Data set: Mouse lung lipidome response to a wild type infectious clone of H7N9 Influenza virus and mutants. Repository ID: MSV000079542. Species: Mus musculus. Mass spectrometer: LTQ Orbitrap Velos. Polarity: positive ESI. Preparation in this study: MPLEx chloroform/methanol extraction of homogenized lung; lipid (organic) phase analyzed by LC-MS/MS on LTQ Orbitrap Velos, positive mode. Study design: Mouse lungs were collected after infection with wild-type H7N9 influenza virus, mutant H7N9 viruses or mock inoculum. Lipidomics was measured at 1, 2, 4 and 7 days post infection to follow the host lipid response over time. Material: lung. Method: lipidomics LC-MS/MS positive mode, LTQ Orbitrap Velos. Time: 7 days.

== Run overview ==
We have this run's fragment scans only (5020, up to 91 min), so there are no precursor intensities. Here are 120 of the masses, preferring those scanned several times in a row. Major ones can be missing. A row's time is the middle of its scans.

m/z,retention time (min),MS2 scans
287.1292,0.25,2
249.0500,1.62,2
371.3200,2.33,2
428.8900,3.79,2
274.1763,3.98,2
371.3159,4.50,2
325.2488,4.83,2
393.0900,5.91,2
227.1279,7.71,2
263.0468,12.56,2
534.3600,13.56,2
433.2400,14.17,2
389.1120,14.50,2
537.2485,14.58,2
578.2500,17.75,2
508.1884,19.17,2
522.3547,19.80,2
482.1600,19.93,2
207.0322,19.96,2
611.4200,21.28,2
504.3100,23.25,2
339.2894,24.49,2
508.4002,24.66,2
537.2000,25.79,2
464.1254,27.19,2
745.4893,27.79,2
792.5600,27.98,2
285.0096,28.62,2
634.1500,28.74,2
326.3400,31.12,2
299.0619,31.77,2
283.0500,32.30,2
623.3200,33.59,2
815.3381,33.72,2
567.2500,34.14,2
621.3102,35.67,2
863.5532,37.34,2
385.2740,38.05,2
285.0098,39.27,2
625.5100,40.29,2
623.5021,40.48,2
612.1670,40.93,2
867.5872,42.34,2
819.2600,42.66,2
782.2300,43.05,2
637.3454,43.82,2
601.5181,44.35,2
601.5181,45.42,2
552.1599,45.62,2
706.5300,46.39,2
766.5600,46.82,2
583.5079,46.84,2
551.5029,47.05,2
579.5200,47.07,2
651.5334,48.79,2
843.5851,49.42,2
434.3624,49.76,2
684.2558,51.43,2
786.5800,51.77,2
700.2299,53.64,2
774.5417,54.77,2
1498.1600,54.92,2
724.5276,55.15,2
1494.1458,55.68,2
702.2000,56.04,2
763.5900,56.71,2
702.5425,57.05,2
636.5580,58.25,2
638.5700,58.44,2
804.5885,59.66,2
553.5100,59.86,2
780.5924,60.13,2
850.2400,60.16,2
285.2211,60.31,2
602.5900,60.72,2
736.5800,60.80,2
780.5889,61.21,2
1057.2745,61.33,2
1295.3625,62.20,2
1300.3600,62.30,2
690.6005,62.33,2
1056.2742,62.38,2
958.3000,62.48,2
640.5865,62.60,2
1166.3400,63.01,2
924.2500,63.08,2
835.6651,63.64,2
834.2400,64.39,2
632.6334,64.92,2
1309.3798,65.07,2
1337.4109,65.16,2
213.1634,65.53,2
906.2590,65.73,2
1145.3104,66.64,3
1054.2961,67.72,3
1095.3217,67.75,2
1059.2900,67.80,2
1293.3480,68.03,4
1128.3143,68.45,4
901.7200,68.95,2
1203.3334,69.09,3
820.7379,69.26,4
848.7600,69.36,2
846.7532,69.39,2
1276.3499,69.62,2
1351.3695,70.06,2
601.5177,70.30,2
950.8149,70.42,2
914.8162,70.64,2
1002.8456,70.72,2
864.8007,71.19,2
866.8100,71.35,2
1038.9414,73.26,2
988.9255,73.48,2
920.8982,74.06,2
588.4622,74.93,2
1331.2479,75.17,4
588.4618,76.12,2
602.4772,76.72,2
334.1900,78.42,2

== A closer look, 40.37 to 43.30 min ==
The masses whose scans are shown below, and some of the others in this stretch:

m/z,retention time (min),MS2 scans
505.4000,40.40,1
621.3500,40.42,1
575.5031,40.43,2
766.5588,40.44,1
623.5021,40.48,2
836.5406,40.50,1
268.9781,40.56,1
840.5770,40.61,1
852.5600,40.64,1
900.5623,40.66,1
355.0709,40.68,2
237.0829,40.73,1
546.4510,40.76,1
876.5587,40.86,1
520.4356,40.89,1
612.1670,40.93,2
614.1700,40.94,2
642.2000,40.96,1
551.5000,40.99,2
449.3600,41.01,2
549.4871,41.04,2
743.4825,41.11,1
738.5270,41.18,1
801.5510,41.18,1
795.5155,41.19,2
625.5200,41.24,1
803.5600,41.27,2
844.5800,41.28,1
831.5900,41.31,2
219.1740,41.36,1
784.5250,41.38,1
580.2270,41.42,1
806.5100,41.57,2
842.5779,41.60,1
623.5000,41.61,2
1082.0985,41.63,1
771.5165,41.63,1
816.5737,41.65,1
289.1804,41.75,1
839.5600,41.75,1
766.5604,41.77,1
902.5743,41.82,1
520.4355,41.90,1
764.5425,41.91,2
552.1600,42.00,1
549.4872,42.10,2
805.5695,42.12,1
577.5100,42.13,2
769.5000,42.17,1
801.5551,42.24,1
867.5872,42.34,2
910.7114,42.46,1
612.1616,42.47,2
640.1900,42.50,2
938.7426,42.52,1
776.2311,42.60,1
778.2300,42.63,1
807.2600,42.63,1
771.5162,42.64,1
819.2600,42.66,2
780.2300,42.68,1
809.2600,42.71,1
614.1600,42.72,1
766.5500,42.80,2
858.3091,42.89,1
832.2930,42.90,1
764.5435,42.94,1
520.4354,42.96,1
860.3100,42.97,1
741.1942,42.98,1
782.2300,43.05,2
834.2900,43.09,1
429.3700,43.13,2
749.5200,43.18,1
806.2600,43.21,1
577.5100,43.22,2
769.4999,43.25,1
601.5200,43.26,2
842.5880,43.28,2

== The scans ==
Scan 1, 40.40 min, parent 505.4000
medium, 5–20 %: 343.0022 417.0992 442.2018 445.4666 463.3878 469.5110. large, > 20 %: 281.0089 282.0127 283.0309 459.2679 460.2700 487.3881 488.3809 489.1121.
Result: Tentative composition C30H53N2O4+. Some main peaks are unassigned, so the spectrum may be mixed.

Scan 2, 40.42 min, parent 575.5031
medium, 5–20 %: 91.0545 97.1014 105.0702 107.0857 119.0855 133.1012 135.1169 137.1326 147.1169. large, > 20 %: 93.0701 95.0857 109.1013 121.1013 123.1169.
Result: Composition C37H67O4+; not identified further. Likely class: Glycerolipids.
Assigned peaks: 91.0545 C7H7+ | 93.0701 C7H9+ | 95.0857 C7H11+ | 97.1014 C7H13+ | 105.0702 C8H9+ | 107.0857 C8H11+ | 109.1013 C8H13+ | 119.0855 C9H11+ | 121.1013 C9H13+ | 123.1169 C9H15+ | 133.1012 C10H13+ | 135.1169 C10H15+ | 137.1326 C10H17+ | 147.1169 C11H15+

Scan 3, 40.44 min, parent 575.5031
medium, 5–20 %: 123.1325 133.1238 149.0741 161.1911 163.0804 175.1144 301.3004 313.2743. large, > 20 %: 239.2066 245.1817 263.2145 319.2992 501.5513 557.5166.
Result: Tentative composition C37H67O4+.

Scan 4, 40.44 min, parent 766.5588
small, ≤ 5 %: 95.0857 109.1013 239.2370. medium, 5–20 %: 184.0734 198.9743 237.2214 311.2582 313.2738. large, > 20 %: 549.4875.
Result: Tentative composition C40H81NO10P+.
Assigned peaks: 95.0857 C7H11+ | 184.0734 C5H15NO4P+ | 237.2214 C16H29O+ | 239.2370 C16H31O+ | 311.2582 C19H35O3+ | 313.2738 C19H37O3+ | 549.4875 C35H65O4+

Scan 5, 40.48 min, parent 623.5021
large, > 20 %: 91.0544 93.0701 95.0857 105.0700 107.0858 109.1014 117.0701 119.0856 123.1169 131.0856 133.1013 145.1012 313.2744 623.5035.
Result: Likely formula C41H68O5 ([M+H-H2O]+, ion C41H67O4+). Likely class: Glycerolipids.
Assigned peaks: 91.0544 C7H7+ | 93.0701 C7H9+ | 95.0857 C7H11+ | 105.0700 C8H9+ | 107.0858 C8H11+ | 109.1014 C8H13+ | 117.0701 C9H9+ | 119.0856 C9H11+ | 123.1169 C9H15+ | 131.0856 C10H11+ | 133.1013 C10H13+ | 145.1012 C11H13+ | 313.2744 C19H37O3+ | 623.5035 C41H67O4+ (precursor)

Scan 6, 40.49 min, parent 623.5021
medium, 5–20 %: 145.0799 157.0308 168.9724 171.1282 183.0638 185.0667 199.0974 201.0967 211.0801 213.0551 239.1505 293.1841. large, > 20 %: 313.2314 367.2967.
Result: Composition C41H67O4+; not identified further. A better scan would help confirm this. Some main peaks are unassigned, so the spectrum may be mixed.

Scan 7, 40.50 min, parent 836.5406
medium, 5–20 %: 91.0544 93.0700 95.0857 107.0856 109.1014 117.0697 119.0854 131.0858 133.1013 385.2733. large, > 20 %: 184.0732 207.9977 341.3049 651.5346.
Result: phosphatidylserine; PS 40:6; C46H78NO10P; [M+H]+.
Assigned peaks: 91.0544 C7H7+ | 93.0700 C7H9+ | 95.0857 C7H11+ | 107.0856 C8H11+ | 109.1014 C8H13+ | 117.0697 C9H9+ | 119.0854 C9H11+ | 131.0858 C10H11+ | 133.1013 C10H13+ | 341.3049 C21H41O3+

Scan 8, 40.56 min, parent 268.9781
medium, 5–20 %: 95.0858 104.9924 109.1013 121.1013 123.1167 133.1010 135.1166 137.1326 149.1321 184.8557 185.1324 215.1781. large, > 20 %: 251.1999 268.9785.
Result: Unknown.

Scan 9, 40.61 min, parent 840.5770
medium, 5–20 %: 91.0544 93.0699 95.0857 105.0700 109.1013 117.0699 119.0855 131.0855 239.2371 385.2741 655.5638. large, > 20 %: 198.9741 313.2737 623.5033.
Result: Tentative composition C46H83NO10P+.
Assigned peaks: 91.0544 C7H7+ | 93.0699 C7H9+ | 95.0857 C7H11+ | 105.0700 C8H9+ | 109.1013 C8H13+ | 117.0699 C9H9+ | 119.0855 C9H11+ | 131.0855 C10H11+ | 239.2371 C16H31O+ | 313.2737 C19H37O3+ | 385.2741 C25H37O3+ | 655.5638 C43H75O4+

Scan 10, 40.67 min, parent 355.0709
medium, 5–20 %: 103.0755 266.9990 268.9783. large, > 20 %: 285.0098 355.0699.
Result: Likely siloxane background ion.

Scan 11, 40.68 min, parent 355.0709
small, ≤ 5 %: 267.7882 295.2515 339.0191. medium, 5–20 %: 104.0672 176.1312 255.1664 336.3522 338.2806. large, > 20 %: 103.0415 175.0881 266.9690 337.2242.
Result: Likely siloxane background ion. A better scan would help confirm this.

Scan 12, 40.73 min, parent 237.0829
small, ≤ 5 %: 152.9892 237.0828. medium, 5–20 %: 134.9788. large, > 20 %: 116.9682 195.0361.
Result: Likely inorganic or metal-containing ion.

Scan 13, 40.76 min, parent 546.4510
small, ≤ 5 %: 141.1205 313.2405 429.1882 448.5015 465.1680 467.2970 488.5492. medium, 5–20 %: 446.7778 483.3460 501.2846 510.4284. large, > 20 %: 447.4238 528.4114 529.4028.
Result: Tentative composition C34H60NO4+. A better scan would help confirm this.

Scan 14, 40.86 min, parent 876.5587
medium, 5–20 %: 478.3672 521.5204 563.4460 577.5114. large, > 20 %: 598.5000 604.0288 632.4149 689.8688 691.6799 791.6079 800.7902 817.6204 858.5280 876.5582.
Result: Tentative composition C45H83NO13P+. Another ion of the same compound would help confirm this.
Assigned peaks: 598.5000 C42H64NO+ | 632.4149 C29H63NO11P+ | 858.5280 C45H79O13P+• | 876.5582 C45H83NO13P+ (precursor)

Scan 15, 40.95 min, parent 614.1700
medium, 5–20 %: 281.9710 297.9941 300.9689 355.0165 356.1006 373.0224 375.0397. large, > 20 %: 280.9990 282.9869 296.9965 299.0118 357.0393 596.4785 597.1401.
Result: Likely siloxane background ion. A better scan would help confirm this.

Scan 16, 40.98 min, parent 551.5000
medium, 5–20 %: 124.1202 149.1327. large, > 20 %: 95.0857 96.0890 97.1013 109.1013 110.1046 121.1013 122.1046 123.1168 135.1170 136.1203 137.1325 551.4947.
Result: By mass alone: 149.1327 C11H17+, 137.1325 C10H17+, 135.1170 C10H15+, 123.1168 C9H15+, 121.1013 C9H13+, 109.1013 C8H13+, 97.1013 C7H13+, 95.0857 C7H11+.

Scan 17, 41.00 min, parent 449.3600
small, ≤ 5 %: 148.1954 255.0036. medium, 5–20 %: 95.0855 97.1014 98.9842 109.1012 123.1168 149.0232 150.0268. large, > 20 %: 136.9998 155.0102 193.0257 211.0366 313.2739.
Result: By mass alone: 123.1168 C9H15+, 109.1012 C8H13+, 97.1014 C7H13+, 95.0855 C7H11+. Tentative formulas, best first: C26H50NaO4+ 0.11.

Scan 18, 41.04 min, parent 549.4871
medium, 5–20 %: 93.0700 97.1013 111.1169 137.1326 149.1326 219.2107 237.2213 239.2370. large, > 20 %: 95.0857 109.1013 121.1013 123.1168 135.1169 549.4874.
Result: Likely formula C35H66O5 ([M+H-H2O]+, ion C35H65O4+). Likely class: Glycerolipids.
Assigned peaks: 93.0700 C7H9+ | 95.0857 C7H11+ | 97.1013 C7H13+ | 109.1013 C8H13+ | 111.1169 C8H15+ | 121.1013 C9H13+ | 123.1168 C9H15+ | 135.1169 C10H15+ | 137.1326 C10H17+ | 149.1326 C11H17+ | 219.2107 C16H27+ | 237.2213 C16H29O+ | 239.2370 C16H31O+ | 549.4874 C35H65O4+ (precursor)

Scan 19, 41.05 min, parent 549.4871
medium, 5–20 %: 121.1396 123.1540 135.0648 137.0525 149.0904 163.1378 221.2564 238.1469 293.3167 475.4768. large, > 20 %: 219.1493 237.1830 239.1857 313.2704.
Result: Composition C35H65O4+; not identified further. A better scan would help confirm this.

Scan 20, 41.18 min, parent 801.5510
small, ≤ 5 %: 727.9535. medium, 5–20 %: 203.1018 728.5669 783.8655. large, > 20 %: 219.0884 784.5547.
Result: Likely formula C48H69N3O6 ([M+NH4]+, ion C48H73N4O6+). Another ion of the same compound would help confirm this.
Assigned peaks: 203.1018 C8H15N2O4+ | 219.0884 C10H11N4O2+

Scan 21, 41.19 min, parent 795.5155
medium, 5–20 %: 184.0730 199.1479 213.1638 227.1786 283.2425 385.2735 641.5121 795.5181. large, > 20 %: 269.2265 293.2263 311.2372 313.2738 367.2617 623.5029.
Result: Likely formula C44H77O11P ([M+H-H2O]+, ion C44H76O10P+). Likely class: Glycerophospholipids.
Assigned peaks: 199.1479 C15H19+ | 213.1638 C16H21+ | 227.1786 C17H23+ | 269.2265 C20H29+ | 283.2425 C21H31+ | 293.2263 C22H29+ | 311.2372 C22H31O+ | 313.2738 C19H37O3+ | 795.5181 C44H76O10P+ (precursor)

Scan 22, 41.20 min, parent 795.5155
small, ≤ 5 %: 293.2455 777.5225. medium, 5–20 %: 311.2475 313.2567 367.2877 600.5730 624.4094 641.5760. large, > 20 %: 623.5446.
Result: Composition C44H76O10P+; not identified further. A better scan would help confirm this.

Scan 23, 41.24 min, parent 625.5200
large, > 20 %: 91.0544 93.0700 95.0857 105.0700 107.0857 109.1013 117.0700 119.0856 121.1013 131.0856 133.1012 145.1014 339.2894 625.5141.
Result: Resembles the [M+H-H2O]+ spectrum of DG 36:6 (m/z 595.4721); the precursor differs by +C2H6. Ion formula C41H69O4+. The link is tentative.
Assigned peaks: 91.0544 C7H7+ | 93.0700 C7H9+ | 95.0857 C7H11+ | 105.0700 C8H9+ | 107.0857 C8H11+ | 109.1013 C8H13+ | 117.0700 C9H9+ | 119.0856 C9H11+ | 121.1013 C9H13+ | 131.0856 C10H11+ | 133.1012 C10H13+ | 145.1014 C11H13+ | 625.5141 C41H69O4+ (precursor)

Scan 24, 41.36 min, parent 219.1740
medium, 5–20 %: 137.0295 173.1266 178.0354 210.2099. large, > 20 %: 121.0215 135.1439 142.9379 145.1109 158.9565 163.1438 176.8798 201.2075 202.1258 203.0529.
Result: Not annotated.

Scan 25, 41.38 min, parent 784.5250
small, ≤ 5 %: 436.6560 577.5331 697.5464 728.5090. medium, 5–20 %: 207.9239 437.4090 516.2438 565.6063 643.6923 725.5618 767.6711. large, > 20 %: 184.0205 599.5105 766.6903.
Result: Tentative composition C48H70N3O6+. Another ion of the same compound would help confirm this.

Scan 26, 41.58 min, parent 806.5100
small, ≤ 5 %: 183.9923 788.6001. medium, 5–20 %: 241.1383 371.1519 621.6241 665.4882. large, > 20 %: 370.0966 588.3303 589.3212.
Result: Likely formula C48H69N3O6 ([M+Na]+, ion C48H69N3NaO6+). Likely class: Benzene and substituted derivatives. A better scan would help confirm this.
Assigned peaks: 371.1519 C25H20N2Na+

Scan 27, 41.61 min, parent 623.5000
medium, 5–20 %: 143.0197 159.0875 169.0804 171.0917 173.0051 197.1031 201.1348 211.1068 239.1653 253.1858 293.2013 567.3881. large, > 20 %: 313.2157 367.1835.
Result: Likely formula C41H68O5 ([M+H-H2O]+, ion C41H67O4+). Likely class: Glycerolipids. A better scan would help confirm this.
Assigned peaks: 239.1653 C14H23O3+ | 313.2157 C21H29O2+

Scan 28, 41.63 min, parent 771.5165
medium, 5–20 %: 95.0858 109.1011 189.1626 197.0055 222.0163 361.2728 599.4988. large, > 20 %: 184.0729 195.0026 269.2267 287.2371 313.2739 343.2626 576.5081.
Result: By mass alone: 109.1011 C8H13+, 95.0858 C7H11+.

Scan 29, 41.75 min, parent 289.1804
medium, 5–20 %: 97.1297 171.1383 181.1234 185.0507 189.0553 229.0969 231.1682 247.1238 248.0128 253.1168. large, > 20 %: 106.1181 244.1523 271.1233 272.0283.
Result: By mass alone: 171.1383 C10H19O2+.

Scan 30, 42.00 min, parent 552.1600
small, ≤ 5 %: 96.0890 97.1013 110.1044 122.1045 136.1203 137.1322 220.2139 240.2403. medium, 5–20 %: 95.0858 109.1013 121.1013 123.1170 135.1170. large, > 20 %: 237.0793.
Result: By mass alone: 135.1170 C10H15+, 123.1170 C9H15+, 121.1013 C9H13+, 109.1013 C8H13+, 95.0858 C7H11+.

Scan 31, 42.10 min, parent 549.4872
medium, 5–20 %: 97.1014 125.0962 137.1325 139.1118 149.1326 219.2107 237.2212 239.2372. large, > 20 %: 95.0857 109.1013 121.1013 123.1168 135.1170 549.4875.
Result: Likely formula C35H66O5 ([M+H-H2O]+, ion C35H65O4+). Likely class: Glycerolipids.
Assigned peaks: 95.0857 C7H11+ | 97.1014 C7H13+ | 109.1013 C8H13+ | 121.1013 C9H13+ | 123.1168 C9H15+ | 125.0962 C8H13O+ | 135.1170 C10H15+ | 137.1325 C10H17+ | 139.1118 C9H15O+ | 149.1326 C11H17+ | 219.2107 C16H27+ | 237.2212 C16H29O+ | 239.2372 C16H31O+ | 549.4875 C35H65O4+ (precursor)

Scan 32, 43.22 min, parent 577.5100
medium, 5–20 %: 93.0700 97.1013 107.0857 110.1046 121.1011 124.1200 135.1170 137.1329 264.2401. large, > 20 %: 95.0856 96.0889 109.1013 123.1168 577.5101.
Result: By mass alone: 137.1329 C10H17+, 135.1170 C10H15+, 123.1168 C9H15+, 121.1011 C9H13+, 109.1013 C8H13+, 107.0857 C8H11+, 97.1013 C7H13+, 95.0856 C7H11+, 93.0700 C7H9+.

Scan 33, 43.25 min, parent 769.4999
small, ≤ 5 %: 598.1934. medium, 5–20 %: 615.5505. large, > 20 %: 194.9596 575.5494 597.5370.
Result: Tentative composition C42H74O10P+. A better scan would help confirm this.

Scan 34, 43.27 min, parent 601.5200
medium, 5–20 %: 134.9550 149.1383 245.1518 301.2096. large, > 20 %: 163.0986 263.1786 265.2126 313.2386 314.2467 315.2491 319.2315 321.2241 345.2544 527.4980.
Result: Tentative composition C39H69O4+. A better scan would help confirm this.

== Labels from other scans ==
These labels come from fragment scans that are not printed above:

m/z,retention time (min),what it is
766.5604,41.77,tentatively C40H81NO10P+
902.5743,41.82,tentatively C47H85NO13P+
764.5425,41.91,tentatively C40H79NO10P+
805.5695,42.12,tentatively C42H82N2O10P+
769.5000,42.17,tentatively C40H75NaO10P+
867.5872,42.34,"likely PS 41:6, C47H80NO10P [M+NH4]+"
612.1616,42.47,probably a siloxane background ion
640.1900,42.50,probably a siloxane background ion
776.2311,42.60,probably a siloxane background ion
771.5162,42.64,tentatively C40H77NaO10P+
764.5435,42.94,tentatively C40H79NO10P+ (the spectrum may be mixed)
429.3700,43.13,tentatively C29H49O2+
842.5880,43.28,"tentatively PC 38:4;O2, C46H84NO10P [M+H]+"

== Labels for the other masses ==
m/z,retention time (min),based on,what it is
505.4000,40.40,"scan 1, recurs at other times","tentatively C30H53N2O4+ (the spectrum may be mixed) (perhaps background, or a peak's tail)"
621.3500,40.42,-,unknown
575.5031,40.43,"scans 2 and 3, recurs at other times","C37H67O4+ (perhaps background, or a peak's tail)"
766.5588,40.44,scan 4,tentatively C40H81NO10P+
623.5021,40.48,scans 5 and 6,probably C41H68O5 [M+H-H2O]+
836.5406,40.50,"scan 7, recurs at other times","PS 40:6, C46H78NO10P [M+H]+ (perhaps background, or a peak's tail)"
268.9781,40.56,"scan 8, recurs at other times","unknown (perhaps background, or a peak's tail)"
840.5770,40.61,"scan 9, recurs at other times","tentatively C46H83NO10P+ (perhaps background, or a peak's tail)"
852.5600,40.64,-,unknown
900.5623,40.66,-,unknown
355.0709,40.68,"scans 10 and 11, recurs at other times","probably a siloxane background ion (perhaps background, or a peak's tail)"
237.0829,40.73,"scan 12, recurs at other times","probably an inorganic or metal-containing ion (perhaps background, or a peak's tail)"
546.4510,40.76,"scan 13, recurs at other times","tentatively C34H60NO4+ (perhaps background, or a peak's tail)"
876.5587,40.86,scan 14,tentatively C45H83NO13P+
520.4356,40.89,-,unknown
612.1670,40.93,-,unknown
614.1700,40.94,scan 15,probably a siloxane background ion
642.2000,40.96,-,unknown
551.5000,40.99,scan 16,unknown
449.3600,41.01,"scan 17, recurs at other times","unknown (perhaps background, or a peak's tail)"
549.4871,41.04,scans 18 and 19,probably C35H66O5 [M+H-H2O]+
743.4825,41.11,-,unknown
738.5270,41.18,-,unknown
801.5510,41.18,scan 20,probably C48H69N3O6 [M+NH4]+
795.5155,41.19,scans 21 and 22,probably C44H77O11P [M+H-H2O]+
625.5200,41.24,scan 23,C41H69O4+
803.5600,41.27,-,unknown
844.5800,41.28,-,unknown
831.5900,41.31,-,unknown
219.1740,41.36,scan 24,unknown
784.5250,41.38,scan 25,tentatively C48H70N3O6+
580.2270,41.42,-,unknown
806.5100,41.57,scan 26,probably C48H69N3O6 [M+Na]+
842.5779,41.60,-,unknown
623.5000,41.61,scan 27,probably C41H68O5 [M+H-H2O]+
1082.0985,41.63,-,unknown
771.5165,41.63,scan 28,unknown
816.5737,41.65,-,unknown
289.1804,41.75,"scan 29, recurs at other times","unknown (perhaps background, or a peak's tail)"
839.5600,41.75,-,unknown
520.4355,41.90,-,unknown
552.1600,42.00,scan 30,unknown
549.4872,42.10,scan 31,probably C35H66O5 [M+H-H2O]+
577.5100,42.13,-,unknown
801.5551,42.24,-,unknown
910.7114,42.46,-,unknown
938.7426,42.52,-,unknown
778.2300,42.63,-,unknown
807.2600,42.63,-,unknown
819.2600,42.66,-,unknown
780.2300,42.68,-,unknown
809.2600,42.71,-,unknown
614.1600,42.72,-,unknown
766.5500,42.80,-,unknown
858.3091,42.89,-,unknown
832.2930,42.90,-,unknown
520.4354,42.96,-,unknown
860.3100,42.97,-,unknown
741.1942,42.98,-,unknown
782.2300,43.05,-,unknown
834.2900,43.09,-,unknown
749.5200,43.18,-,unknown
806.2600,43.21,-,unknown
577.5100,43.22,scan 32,unknown
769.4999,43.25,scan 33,tentatively C42H74O10P+
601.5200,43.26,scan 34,tentatively C39H69O4+